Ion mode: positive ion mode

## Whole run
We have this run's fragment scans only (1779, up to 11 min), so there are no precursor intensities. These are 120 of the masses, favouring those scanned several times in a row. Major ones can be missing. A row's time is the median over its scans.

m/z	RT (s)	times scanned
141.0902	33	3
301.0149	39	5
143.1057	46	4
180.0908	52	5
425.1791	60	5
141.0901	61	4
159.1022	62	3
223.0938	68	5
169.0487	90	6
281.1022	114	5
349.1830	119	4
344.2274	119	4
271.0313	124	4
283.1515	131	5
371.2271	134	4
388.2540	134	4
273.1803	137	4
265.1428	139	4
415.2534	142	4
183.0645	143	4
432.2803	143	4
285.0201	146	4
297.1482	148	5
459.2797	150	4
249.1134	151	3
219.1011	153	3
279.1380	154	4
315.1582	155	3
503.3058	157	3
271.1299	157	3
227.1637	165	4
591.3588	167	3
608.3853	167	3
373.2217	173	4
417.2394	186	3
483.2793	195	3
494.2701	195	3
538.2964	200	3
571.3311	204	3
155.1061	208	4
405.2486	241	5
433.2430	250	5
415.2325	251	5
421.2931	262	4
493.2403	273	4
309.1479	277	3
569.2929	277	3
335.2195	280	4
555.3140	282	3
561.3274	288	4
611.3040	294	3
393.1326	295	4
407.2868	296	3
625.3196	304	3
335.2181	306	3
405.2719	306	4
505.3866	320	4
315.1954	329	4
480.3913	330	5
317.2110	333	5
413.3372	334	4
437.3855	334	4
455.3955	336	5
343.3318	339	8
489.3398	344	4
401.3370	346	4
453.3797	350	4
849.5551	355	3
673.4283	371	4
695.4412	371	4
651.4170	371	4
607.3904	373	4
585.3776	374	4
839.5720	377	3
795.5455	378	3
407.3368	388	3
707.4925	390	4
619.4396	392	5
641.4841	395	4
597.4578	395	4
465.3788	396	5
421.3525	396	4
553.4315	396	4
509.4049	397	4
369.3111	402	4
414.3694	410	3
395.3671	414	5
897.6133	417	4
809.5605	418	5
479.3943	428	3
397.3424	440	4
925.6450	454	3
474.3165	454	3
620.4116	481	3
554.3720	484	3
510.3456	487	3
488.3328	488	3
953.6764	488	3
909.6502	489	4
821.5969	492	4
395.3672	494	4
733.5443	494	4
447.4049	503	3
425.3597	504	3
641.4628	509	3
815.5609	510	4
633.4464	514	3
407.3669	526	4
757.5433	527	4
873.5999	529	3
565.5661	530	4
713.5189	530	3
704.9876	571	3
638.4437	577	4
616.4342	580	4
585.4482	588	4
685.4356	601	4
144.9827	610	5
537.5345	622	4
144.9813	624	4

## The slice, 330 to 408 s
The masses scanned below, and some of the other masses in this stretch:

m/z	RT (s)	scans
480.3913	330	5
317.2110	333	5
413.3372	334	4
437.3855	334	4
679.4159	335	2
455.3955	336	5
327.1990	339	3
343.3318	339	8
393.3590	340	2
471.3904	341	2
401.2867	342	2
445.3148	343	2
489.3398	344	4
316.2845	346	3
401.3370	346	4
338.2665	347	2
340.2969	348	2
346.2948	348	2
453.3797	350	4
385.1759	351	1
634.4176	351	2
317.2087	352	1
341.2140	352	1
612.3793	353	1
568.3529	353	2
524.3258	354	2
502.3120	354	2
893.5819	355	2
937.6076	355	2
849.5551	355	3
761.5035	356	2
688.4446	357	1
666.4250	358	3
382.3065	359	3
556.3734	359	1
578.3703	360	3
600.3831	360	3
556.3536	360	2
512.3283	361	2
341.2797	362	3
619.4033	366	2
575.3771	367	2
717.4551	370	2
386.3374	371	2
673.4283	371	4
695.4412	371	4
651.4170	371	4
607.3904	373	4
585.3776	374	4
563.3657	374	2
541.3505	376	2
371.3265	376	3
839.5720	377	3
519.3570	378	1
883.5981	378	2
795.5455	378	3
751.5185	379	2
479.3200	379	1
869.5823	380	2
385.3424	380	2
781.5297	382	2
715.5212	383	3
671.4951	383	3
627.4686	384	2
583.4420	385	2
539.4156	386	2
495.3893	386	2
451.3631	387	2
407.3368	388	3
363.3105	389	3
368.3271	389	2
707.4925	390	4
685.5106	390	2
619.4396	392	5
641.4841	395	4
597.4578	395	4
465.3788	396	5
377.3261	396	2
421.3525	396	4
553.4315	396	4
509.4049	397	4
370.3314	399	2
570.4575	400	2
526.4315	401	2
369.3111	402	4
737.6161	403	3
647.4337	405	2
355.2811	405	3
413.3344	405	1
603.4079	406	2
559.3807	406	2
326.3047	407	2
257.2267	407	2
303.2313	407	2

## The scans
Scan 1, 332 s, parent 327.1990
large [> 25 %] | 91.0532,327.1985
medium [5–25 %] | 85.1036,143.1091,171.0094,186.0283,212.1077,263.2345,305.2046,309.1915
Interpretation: Best ion formula, uncertain: C18H31O3S+.

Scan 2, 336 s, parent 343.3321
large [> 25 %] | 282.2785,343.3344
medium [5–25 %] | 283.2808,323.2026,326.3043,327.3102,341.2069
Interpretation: Formula candidates: C20H43N2O2+, score 0.39. Mass differences fit NH3 to 326.3043.

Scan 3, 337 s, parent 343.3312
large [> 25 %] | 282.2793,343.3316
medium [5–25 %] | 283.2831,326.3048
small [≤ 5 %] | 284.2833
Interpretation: Likely formula C20H42N2O2 ([M+H]+, ion C20H43N2O2+). This scan alone may not settle the call. (p = 0.76).
Peak formulas, by exact mass:
282.2793 = C18H36NO+ loss of C2H7NO
326.3048 = C20H40NO2+ loss of NH3
343.3316 = C20H43N2O2+ (precursor)

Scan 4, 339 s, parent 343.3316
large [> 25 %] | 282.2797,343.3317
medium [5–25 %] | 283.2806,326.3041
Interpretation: Likely formula C20H42N2O2 ([M+H]+, ion C20H43N2O2+). (p = 0.99).
Peak formulas, by exact mass:
282.2797 = C18H36NO+ loss of C2H7NO
326.3041 = C20H40NO2+ loss of NH3
343.3317 = C20H43N2O2+ (precursor)

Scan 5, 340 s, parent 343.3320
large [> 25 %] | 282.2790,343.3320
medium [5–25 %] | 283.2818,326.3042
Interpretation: The ion is C20H43N2O2+. This scan alone may not settle the call. (p = 0.93).
Peak formulas, by exact mass:
282.2790 = C18H36NO+ loss of C2H7NO
326.3042 = C20H40NO2+ loss of NH3
343.3320 = C20H43N2O2+ (precursor)

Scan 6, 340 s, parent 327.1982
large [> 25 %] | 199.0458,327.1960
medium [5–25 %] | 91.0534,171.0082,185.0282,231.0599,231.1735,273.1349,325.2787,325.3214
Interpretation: Low-mass fragments fit 91.0534 C7H7+.

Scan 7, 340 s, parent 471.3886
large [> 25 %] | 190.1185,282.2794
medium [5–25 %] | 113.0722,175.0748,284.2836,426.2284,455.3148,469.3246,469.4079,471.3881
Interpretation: No confident match or formula.

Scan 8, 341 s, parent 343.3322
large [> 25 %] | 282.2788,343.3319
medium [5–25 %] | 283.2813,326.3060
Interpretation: Likely formula C20H42N2O2 ([M+H]+, ion C20H43N2O2+). (p = 0.99).
Peak formulas, by exact mass:
282.2788 = C18H36NO+ loss of C2H7NO
326.3060 = C20H40NO2+ loss of NH3
343.3319 = C20H43N2O2+ (precursor)

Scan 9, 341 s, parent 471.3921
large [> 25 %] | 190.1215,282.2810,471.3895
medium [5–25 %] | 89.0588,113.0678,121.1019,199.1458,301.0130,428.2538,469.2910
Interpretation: Unassigned.

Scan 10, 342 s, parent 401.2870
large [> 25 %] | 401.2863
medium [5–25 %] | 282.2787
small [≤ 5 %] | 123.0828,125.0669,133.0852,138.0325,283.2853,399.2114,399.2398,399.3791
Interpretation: Best ion formula, uncertain: C20H42NaO6+. This ion alone may not settle the call.

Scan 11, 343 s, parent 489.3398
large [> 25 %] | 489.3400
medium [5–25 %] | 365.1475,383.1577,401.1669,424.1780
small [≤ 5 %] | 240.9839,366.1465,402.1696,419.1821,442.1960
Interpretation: The ion is C24H50NaO8+. This ion alone may not settle the call.

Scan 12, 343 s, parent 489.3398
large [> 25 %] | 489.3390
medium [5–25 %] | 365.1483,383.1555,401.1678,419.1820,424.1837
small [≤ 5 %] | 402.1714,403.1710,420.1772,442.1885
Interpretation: The ion is C24H50NaO8+. This ion alone may not settle the call.

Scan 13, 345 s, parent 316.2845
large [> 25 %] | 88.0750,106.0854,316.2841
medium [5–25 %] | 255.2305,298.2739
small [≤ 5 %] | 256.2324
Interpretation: Likely N,N-bis(2-hydroxyethyl)tetradecanamide, CCCCCCCCCCCCCC(=O)N(CCO)CCO or a close isomer (C18H37NO3, [M+H]+). (p = 0.73).
Peak formulas, by exact mass:
88.0750 = C4H10NO+
106.0854 = C4H12NO2+
255.2305 = C16H31O2+ loss of C2H7NO
298.2739 = C18H36NO2+ loss of H2O
316.2841 = C18H38NO3+ (precursor)

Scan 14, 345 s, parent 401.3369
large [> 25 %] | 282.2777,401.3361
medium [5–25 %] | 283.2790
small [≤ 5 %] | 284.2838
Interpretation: Likely formula C22H44N2O4 ([M+H]+, ion C22H45N2O4+). This scan alone may not settle the call. (p = 0.87).
Ranked candidates for C22H44N2O4 [M+H]+:
CCCCCCCCCCCCCCCC(=O)NCCN(CCO)CC(=O)O: 0.47
something else: 0.53
Peak formulas, by exact mass:
282.2777 = C18H36NO+ loss of C4H9NO3
401.3361 = C22H45N2O4+ (precursor)

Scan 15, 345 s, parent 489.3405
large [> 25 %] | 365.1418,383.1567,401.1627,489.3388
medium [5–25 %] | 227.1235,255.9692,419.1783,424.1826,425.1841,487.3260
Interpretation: Best ion formula, uncertain: C24H50NaO8+. This ion alone may not settle the call. Some main peaks are unassigned, so the spectrum may be mixed.

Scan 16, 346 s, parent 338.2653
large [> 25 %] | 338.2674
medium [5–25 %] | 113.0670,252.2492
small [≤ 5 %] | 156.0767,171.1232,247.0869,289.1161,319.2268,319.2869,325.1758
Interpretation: Appears at about the same time as scan 13, and the two masses fit one molecule, C18H37NO3, as [M+H]+ there and [M+Na]+ here. That would make the ion C18H37NNaO3+.

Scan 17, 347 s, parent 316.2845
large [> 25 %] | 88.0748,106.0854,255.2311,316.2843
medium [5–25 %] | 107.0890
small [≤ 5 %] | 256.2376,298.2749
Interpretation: Likely N,N-bis(2-hydroxyethyl)tetradecanamide, CCCCCCCCCCCCCC(=O)N(CCO)CCO or a close isomer (C18H37NO3, [M+H]+). (p = 0.73).
Peak formulas, by exact mass:
88.0748 = C4H10NO+
106.0854 = C4H12NO2+
255.2311 = C16H31O2+ loss of C2H7NO
298.2749 = C18H36NO2+ loss of H2O
316.2843 = C18H38NO3+ (precursor)

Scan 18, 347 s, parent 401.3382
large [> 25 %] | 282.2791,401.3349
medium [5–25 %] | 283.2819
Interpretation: Likely formula C22H44N2O4 ([M+H]+, ion C22H45N2O4+). This scan alone may not settle the call. (p = 0.84).
Ranked candidates for C22H44N2O4 [M+H]+:
CCCCCCCCCCCCCCCC(=O)NCCN(CCO)CC(=O)O: 0.42
something else: 0.58
Peak formulas, by exact mass:
282.2791 = C18H36NO+ loss of C4H9NO3
401.3349 = C22H45N2O4+ (precursor)

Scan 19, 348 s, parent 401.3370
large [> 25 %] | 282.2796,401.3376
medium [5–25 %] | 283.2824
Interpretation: Tentatively CCCCCCCCCCCCCCCC(=O)NCCN(CCO)CC(=O)O or a related isomer (C22H44N2O4, [M+H]+). This scan alone may not settle the call. (p = 0.57).
Peak formulas, by exact mass:
282.2796 = C18H36NO+ loss of C4H9NO3
401.3376 = C22H45N2O4+ (precursor)

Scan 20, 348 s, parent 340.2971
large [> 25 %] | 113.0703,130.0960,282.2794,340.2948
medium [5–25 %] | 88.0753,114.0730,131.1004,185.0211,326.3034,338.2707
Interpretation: Best ion formula, uncertain: C19H38N3O2+. This scan alone may not settle the call. (p = 0.81).
Peak formulas, by exact mass:
88.0753 = C4H10NO+
113.0703 = C5H9N2O+
282.2794 = C18H36NO+ loss of CH2N2O
340.2948 = C19H38N3O2+ (precursor)

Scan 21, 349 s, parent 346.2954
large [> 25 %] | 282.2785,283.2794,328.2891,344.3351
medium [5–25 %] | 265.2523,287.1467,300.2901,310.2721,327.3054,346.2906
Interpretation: Best ion formula, uncertain: C19H40NO4+. Some main peaks are unassigned, so the spectrum may be mixed.

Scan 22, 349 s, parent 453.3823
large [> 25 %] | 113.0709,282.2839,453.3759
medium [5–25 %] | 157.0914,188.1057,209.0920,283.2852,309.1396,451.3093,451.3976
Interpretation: Low-mass fragments fit 113.0709 C5H9N2O+.

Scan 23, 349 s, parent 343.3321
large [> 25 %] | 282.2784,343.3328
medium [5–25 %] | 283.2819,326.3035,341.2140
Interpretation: The ion is C20H43N2O2+. This scan alone may not settle the call. (p = 0.93).
Peak formulas, by exact mass:
282.2784 = C18H36NO+ loss of C2H7NO
326.3035 = C20H40NO2+ loss of NH3
343.3328 = C20H43N2O2+ (precursor)

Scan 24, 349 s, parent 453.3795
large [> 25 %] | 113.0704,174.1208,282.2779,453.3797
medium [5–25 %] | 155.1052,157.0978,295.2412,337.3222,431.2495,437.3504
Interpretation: Low-mass fragments fit 113.0704 C5H9N2O+.

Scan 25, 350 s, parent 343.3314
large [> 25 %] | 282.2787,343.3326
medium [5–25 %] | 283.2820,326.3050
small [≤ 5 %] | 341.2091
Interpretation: Likely formula C20H42N2O2 ([M+H]+, ion C20H43N2O2+). (p = 0.98).
Peak formulas, by exact mass:
282.2787 = C18H36NO+ loss of C2H7NO
326.3050 = C20H40NO2+ loss of NH3
343.3326 = C20H43N2O2+ (precursor)

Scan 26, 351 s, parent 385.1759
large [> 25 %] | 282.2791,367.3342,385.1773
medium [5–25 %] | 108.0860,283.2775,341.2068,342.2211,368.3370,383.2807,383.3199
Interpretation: No annotation.

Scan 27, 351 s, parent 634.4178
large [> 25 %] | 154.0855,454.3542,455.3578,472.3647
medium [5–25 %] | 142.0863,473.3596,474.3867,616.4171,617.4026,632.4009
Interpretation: Mass differences fit C6H10O5 to 472.3647, C6H12O6 to 454.3542. Low-mass fragments fit 142.0863 C7H12NO2+.

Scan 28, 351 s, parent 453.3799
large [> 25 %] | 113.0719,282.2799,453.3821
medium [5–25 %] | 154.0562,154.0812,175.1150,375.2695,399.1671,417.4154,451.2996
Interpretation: Unknown.

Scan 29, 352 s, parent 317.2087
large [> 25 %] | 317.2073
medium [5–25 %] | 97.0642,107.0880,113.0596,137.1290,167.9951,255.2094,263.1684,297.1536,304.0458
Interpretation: Best ion formula, uncertain: C18H30NaO3+. This scan alone may not settle the call.

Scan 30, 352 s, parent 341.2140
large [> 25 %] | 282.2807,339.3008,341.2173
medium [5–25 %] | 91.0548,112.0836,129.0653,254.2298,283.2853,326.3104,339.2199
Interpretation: Low-mass fragments fit 129.0653 C5H9N2O2+, 91.0548 C7H7+.

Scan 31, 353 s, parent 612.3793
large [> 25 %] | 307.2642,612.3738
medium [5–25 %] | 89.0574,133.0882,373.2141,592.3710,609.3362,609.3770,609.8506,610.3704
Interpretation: Mass differences fit HF to 592.3710.

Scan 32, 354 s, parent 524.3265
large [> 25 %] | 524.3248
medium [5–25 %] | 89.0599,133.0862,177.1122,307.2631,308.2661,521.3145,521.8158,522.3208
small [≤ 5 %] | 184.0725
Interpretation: Low-mass fragments fit 133.0862 C6H13O3+, 89.0599 C4H9O2+.

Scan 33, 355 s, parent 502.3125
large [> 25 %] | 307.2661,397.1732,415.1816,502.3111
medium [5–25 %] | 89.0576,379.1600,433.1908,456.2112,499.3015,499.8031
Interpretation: Best ion formula, uncertain: C27H45NNaO6+. This scan alone may not settle the call.

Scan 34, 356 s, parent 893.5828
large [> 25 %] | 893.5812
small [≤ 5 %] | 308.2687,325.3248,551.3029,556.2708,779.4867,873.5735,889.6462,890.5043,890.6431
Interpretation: Mass differences fit HF to 873.5735.

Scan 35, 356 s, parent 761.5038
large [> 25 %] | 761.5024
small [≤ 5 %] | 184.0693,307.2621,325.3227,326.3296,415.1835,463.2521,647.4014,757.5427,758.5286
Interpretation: Not annotated.

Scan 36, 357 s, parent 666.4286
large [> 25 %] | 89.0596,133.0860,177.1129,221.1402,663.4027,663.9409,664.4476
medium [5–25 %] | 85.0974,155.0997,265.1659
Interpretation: Low-mass fragments fit 133.0860 C6H13O3+, 89.0596 C4H9O2+.

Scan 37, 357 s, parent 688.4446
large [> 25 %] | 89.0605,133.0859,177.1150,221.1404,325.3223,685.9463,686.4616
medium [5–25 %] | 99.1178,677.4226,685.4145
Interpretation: Low-mass fragments fit 133.0859 C6H13O3+.

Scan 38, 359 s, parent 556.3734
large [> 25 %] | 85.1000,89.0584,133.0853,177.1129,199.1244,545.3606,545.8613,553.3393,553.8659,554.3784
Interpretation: No confident match or formula.

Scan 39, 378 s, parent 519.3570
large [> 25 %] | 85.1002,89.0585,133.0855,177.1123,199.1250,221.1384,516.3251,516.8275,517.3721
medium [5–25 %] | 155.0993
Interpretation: Low-mass fragments fit 133.0855 C6H13O3+.

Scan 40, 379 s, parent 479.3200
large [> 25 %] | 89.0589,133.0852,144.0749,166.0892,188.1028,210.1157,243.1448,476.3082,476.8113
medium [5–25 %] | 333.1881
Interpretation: Low-mass fragments fit 89.0589 C4H9O2+.

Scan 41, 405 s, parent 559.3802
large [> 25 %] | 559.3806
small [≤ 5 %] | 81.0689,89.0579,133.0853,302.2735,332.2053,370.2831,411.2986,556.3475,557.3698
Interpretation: Best ion formula, uncertain: C28H56NaO9+. This scan alone may not settle the call.

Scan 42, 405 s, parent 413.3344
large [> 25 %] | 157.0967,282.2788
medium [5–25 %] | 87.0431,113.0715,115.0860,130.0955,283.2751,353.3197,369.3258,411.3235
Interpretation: Low-mass fragments fit 157.0967 C7H13N2O2+, 115.0860 C5H11N2O+.

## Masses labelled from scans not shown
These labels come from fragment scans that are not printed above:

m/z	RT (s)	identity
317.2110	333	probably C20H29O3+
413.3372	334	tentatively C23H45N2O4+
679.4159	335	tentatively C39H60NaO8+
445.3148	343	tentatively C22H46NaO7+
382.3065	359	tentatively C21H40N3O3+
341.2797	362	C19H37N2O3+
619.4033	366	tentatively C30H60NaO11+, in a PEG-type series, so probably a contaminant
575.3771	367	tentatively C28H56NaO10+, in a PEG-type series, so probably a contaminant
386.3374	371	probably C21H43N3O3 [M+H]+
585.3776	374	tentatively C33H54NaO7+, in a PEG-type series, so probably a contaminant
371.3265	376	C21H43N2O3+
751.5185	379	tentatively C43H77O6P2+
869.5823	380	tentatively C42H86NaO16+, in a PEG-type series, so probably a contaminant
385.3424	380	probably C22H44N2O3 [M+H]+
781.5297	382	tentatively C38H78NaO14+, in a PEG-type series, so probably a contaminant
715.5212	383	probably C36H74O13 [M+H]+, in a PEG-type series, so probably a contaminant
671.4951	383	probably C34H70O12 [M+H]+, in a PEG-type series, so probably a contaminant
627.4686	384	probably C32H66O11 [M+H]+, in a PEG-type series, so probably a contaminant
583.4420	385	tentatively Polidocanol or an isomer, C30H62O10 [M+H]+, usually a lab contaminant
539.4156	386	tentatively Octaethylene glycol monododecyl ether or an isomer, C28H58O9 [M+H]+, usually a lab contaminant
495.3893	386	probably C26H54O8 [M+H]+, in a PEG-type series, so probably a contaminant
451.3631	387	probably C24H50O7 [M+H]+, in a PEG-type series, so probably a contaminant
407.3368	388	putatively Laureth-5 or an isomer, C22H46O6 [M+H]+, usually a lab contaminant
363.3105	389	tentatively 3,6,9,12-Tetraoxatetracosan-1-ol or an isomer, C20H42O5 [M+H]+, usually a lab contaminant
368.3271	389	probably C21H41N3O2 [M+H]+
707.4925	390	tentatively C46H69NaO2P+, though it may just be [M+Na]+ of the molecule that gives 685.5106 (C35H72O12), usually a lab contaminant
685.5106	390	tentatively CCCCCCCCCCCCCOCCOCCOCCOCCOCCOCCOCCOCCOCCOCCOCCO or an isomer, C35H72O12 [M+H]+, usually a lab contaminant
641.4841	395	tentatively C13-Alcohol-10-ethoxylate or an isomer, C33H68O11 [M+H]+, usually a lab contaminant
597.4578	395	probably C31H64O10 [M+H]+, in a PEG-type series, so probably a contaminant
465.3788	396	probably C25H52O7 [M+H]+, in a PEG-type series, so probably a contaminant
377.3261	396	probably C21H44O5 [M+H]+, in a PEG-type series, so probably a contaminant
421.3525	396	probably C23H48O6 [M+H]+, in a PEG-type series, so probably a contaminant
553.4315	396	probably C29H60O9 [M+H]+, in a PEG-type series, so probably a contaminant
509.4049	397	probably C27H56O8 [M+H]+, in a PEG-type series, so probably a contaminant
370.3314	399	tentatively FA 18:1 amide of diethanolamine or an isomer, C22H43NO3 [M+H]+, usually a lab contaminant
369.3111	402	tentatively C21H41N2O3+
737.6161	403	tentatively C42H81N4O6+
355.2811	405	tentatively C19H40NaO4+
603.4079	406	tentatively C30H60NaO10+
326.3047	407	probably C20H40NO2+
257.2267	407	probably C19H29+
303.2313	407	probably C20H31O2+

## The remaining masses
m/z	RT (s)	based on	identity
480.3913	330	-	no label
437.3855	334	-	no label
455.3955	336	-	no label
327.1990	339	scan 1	tentatively C18H31O3S+
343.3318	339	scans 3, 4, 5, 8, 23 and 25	probably C20H42N2O2 [M+H]+
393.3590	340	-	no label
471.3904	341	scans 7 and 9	no label
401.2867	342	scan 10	tentatively C20H42NaO6+
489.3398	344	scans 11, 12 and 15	probably C24H50NaO8+
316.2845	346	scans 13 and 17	likely N,N-bis(2-hydroxyethyl)tetradecanamide or an isomer, C18H37NO3 [M+H]+, usually a lab contaminant
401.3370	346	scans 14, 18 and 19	tentatively CCCCCCCCCCCCCCCC(=O)NCCN(CCO)CC(=O)O or an isomer, C22H44N2O4 [M+H]+, usually a lab contaminant
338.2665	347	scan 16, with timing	probably [M+Na]+ of the molecule that gives 316.2845 (likely N,N-bis(2-hydroxyethyl)tetradecanamide or an isomer), usually a lab contaminant
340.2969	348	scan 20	tentatively C19H38N3O2+
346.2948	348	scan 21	tentatively C19H40NO4+ (the spectrum may be mixed)
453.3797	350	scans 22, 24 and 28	no label
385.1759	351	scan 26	no label
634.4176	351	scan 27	no label
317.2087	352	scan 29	tentatively C18H30NaO3+
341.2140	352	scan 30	no label
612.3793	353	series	probably a PEG-type polymer or detergent, in a series with steps of C2H4O
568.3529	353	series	probably a PEG-type polymer or detergent, in a series with steps of C2H4O
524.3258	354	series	probably a PEG-type polymer or detergent, in a series with steps of C2H4O
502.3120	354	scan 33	tentatively C27H45NNaO6+, in a PEG-type series, so probably a contaminant
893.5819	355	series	probably a PEG-type polymer or detergent, in a series with steps of C2H4O
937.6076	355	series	probably a PEG-type polymer or detergent, in a series with steps of C2H4O
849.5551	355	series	probably a PEG-type polymer or detergent, in a series with steps of C2H4O
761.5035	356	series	probably a PEG-type polymer or detergent, in a series with steps of C2H4O
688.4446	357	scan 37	no label
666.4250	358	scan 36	no label
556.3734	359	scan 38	no label
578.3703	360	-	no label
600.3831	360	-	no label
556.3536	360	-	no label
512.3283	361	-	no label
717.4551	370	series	probably a PEG-type polymer or detergent, in a series with steps of C2H4O
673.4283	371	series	probably a PEG-type polymer or detergent, in a series with steps of C2H4O
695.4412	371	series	probably a PEG-type polymer or detergent, in a series with steps of C2H4O
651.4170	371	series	probably a PEG-type polymer or detergent, in a series with steps of C2H4O
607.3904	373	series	probably a PEG-type polymer or detergent, in a series with steps of C2H4O
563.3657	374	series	probably a PEG-type polymer or detergent, in a series with steps of C2H4O
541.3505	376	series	probably a PEG-type polymer or detergent, in a series with steps of C2H4O
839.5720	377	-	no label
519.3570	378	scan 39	no label
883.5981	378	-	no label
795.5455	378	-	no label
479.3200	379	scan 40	no label
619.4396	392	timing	probably [M+Na]+ of the molecule that gives 597.4578 (C31H64O10), in a PEG-type series, so probably a contaminant
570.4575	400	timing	probably [M+NH4]+ of the molecule that gives 553.4315 (C29H60O9), in a PEG-type series, so probably a contaminant
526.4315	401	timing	probably [M+NH4]+ of the molecule that gives 509.4049 (C27H56O8), in a PEG-type series, so probably a contaminant
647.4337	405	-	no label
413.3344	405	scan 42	no label
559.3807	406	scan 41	tentatively C28H56NaO9+

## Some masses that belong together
- At 346 s, 2 masses probably come from one molecule, likely N,N-bis(2-hydroxyethyl)tetradecanamide or an isomer (C18H37NO3), usually a lab contaminant: 316.2845 [M+H]+ and 338.2665 [M+Na]+.
- At 395 s, 2 masses probably come from one molecule, C31H64O10, in a PEG-type series, so probably a contaminant: 597.4578 [M+H]+ and 619.4396 [M+Na]+.
- At 396 s, 2 masses probably come from one molecule, C29H60O9, in a PEG-type series, so probably a contaminant: 553.4315 [M+H]+ and 570.4575 [M+NH4]+.
- At 397 s, 2 masses probably come from one molecule, C27H56O8, in a PEG-type series, so probably a contaminant: 509.4049 [M+H]+ and 526.4315 [M+NH4]+.